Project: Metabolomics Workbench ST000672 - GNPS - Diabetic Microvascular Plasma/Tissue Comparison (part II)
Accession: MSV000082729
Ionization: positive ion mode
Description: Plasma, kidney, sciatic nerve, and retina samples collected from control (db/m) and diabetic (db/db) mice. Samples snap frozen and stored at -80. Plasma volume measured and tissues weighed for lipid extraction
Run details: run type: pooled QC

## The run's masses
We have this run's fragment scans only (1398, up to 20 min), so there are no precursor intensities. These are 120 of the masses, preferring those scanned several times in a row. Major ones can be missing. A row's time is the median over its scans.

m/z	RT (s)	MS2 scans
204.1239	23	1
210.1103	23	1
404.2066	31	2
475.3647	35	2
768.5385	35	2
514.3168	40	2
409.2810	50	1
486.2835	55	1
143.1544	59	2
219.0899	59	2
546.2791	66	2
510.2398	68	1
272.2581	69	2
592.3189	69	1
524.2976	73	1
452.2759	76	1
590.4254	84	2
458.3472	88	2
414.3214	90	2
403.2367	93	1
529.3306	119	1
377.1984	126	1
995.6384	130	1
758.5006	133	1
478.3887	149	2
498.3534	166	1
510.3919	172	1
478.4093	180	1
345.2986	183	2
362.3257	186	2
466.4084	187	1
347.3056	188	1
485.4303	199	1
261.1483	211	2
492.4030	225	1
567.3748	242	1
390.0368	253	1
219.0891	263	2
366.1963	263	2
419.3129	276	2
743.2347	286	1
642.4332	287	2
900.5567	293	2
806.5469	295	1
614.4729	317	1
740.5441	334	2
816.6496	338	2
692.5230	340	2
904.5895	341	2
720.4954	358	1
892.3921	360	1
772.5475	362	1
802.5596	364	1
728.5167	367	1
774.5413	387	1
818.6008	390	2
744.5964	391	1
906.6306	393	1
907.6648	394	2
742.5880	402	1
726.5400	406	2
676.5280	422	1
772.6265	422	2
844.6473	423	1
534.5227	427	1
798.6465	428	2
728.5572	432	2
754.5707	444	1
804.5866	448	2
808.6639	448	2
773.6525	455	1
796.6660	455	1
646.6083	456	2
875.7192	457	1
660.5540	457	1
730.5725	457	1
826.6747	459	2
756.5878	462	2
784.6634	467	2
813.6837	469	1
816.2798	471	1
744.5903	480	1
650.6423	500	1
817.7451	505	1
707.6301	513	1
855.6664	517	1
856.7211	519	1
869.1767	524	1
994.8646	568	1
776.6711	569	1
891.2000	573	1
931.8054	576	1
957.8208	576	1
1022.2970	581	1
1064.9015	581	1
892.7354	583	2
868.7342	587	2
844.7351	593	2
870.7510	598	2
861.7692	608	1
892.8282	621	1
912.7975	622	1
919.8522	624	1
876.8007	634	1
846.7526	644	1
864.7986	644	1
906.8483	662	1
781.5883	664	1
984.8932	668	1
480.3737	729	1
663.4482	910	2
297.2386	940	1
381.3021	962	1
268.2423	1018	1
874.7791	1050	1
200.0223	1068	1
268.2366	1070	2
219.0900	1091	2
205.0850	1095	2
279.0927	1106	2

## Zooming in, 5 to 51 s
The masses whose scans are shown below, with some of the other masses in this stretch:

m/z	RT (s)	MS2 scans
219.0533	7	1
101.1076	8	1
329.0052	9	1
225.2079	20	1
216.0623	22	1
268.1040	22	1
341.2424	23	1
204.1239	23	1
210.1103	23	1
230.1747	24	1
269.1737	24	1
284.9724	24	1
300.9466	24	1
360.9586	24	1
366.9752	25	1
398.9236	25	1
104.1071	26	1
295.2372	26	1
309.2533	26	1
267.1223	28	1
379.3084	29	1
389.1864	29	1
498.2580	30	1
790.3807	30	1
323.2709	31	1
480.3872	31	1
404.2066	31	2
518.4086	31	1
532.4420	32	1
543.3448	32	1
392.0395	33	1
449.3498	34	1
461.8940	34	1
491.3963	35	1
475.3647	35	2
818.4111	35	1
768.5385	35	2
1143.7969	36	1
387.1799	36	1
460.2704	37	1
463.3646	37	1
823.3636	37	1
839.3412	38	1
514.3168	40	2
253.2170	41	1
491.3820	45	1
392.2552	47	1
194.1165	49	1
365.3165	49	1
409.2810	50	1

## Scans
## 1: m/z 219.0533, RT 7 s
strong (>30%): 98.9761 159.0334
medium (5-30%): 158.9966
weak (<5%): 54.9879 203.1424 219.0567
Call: Likely metal adduct ion. Confidence 0.60.

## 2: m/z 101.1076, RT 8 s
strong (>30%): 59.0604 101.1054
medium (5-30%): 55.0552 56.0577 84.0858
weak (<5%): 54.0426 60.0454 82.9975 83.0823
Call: Losses from the precursor: C3H6 to 59.0604. Low-mass fragments fit 59.0604 C2H7N2+, 55.0552 C4H7+. No formula scored well. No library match.

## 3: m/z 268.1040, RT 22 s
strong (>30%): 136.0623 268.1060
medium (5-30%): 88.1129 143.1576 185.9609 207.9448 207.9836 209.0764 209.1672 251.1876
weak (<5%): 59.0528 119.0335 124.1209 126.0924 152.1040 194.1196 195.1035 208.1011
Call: Best ion formula, uncertain: C10H14N5O4+. Confidence 0.69.
Peak assignments:
  119.0335: C4H7O4+
  126.0924: C7H12NO+
  136.0623: C5H6N5+
  268.1060: C10H14N5O4+ precursor
Candidates for C10H13N5O4 [M+H]+, with the chance of each:
  Adenosine, Nc1ncnc2c1ncn2C1OC(CO)C(O)C1O 22%
  other 78%

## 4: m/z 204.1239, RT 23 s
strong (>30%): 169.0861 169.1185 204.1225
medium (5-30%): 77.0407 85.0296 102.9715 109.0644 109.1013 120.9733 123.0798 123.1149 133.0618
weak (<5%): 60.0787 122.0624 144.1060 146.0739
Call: Low-mass fragments fit 85.0296 C4H5O2+. No formula scored well. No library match.

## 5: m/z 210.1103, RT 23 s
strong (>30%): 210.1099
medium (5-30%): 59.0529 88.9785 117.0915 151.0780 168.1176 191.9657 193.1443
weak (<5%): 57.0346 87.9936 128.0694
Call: Best ion formula, uncertain: C9H17NNaO3+. This ion alone may not settle the call.

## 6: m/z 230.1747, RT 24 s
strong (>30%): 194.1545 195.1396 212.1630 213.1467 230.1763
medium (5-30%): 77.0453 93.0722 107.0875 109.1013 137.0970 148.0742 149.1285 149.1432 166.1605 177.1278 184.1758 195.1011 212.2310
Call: Likely formula C12H23NO3 ([M+H]+, ion C12H24NO3+). Confidence 0.77.
Peak assignments:
  109.1013: C8H13+
  137.0970: C9H13O+
  166.1605: C11H20N+ (loss of CH2O2 + H2O)
  177.1278: C12H17O+ (loss of 2 H2O + NH3)
  194.1545: C12H20NO+ (loss of 2 H2O)
  195.1396: C12H19O2+ (loss of H2O + NH3)
  212.1630: C12H22NO2+ (loss of H2O)
  230.1763: C12H24NO3+ precursor

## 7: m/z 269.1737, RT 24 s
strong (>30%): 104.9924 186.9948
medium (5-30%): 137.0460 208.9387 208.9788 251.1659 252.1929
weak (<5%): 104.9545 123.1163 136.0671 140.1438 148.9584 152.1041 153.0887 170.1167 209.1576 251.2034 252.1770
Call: Best ion formula, uncertain: C15H25O4+. The call may need more than this one scan. Much of the strong signal is not assigned to this ion.

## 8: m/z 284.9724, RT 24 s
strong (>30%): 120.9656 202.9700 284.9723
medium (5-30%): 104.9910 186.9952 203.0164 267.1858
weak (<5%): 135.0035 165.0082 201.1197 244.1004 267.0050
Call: Likely inorganic or metal-containing ion. Confidence 0.80.

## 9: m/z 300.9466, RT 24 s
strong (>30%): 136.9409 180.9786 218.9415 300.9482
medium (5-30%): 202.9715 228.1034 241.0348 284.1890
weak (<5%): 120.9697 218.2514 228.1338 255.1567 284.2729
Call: Likely inorganic or metal-containing ion. Confidence 0.80.

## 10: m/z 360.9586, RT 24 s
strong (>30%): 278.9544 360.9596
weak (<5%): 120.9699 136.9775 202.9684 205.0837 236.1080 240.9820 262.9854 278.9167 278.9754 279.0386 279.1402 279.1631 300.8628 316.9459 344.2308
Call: Likely inorganic or metal-containing ion. Confidence 0.80.

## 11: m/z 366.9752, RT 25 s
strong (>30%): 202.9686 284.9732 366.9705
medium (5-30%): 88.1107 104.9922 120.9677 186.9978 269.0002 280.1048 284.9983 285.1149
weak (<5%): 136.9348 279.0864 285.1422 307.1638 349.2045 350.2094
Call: Likely inorganic or metal-containing ion. Confidence 0.80.

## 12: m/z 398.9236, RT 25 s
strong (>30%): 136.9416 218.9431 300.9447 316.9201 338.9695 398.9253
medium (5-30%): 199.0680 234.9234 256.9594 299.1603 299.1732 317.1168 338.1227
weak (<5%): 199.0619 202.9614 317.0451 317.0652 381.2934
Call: Likely inorganic or metal-containing ion. Confidence 0.80.

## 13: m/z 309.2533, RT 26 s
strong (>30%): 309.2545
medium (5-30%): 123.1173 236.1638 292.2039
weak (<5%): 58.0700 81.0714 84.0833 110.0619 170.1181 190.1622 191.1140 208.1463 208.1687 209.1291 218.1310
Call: Best ion formula, uncertain: C18H33N2O2+. Confidence 0.74.
Peak assignments:
  123.1173: C9H15+
  170.1181: C9H16NO2+
  208.1687: C13H22NO+
  209.1291: C11H17N2O2+
  236.1638: C14H22NO2+ (loss of C4H11N)
  309.2545: C18H33N2O2+ precursor

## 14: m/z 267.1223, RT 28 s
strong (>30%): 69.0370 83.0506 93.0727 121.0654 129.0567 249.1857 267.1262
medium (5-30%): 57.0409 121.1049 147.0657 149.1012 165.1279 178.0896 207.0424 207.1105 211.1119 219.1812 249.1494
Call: Losses from the precursor: C6H10O4 to 121.0654. Low-mass fragments fit 83.0506 C5H7O+. No formula scored well. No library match.

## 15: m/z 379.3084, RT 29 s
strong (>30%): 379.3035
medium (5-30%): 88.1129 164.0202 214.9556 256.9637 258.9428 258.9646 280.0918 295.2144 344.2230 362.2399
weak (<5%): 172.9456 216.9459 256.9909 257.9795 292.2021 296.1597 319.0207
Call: Low-mass fragments fit 88.1129 C5H14N+. No formula scored well. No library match.

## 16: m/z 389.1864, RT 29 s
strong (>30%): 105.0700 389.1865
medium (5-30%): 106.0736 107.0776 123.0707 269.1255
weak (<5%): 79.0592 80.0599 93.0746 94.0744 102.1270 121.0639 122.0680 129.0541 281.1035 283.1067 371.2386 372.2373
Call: Low-mass fragments fit 105.0700 C8H9+, 102.1270 C6H16N+. No formula scored well. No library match.

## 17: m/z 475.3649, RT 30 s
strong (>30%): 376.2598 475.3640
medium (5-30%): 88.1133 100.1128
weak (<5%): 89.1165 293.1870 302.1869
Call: Low-mass fragments fit 100.1128 C6H14N+, 88.1133 C5H14N+. No formula scored well. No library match.

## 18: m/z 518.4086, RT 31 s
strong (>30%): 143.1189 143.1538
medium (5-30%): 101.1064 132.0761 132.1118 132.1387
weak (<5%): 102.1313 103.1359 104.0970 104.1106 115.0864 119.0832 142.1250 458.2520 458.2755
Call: Low-mass fragments fit 143.1538 C8H19N2+, 132.1387 C7H18NO+, 101.1064 C5H13N2+. No formula scored well. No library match.

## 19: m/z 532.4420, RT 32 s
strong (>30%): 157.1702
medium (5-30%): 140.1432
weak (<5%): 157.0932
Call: Low-mass fragments fit 157.1702 C9H21N2+, 140.1432 C9H18N+. No formula scored well. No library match.

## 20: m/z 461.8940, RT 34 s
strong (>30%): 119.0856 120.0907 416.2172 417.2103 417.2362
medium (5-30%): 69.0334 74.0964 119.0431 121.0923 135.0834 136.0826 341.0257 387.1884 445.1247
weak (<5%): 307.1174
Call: Low-mass fragments fit 119.0856 C9H11+, 74.0964 C4H12N+. No formula scored well. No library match.

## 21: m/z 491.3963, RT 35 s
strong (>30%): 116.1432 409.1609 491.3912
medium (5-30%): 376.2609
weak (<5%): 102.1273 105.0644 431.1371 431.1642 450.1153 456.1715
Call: Low-mass fragments fit 116.1432 C7H18N+, 102.1273 C6H16N+. No formula scored well. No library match.

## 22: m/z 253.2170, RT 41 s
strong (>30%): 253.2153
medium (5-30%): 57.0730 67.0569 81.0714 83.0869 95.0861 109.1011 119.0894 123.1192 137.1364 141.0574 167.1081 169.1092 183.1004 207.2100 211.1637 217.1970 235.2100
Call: Best ion formula, uncertain: C16H29O2+.

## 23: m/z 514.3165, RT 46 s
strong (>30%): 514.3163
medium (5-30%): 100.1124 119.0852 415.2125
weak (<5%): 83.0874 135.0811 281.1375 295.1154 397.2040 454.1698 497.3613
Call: Low-mass fragments fit 100.1124 C6H14N+. Formula candidates: C27H48NO6S+, score 0.30; C30H44NO6+, score 0.20. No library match.

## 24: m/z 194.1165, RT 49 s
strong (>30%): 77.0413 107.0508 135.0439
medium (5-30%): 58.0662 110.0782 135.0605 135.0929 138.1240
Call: Losses from the precursor: C3H9N to 135.0439. Low-mass fragments fit 58.0662 C3H8N+. No formula scored well. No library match.

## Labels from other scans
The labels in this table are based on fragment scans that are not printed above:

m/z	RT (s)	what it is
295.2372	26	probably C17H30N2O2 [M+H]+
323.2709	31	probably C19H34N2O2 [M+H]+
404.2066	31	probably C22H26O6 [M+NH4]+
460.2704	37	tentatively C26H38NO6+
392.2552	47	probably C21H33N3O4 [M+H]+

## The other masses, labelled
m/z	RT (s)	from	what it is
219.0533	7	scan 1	probably a metal adduct ion
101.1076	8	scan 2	unknown
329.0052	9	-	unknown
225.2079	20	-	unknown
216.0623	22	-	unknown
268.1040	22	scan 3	tentatively C10H14N5O4+
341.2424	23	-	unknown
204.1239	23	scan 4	unknown
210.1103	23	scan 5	tentatively C9H17NNaO3+
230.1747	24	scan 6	probably C12H23NO3 [M+H]+
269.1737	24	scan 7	tentatively C15H25O4+ (the spectrum may be mixed)
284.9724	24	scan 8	probably an inorganic or metal-containing ion
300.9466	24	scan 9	probably an inorganic or metal-containing ion
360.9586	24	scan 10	probably an inorganic or metal-containing ion
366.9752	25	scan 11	probably an inorganic or metal-containing ion
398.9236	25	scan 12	probably an inorganic or metal-containing ion
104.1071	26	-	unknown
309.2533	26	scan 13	tentatively C18H33N2O2+
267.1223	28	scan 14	unknown
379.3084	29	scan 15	unknown
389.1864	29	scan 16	unknown
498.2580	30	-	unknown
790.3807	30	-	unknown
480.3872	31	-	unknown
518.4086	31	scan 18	unknown
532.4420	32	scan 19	unknown
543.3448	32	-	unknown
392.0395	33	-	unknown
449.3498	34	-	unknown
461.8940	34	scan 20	unknown
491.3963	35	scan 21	unknown
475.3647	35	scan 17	unknown
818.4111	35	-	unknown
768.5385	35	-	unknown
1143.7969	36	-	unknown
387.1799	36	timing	probably [M+H]+ of the molecule that gives 404.2066 (C22H26O6)
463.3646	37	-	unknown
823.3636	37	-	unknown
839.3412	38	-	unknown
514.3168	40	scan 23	unknown
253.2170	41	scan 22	tentatively C16H29O2+
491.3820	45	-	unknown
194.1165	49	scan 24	unknown
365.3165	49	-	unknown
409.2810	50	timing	probably [M+NH4]+ of the molecule that gives 392.2552 (C21H33N3O4)

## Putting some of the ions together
- At 31 s, 2 masses probably come from one molecule, C22H26O6: 404.2066 [M+NH4]+ and 387.1799 [M+H]+.
- At 47 s, 2 masses probably come from one molecule, C21H33N3O4: 392.2552 [M+H]+ and 409.2810 [M+NH4]+.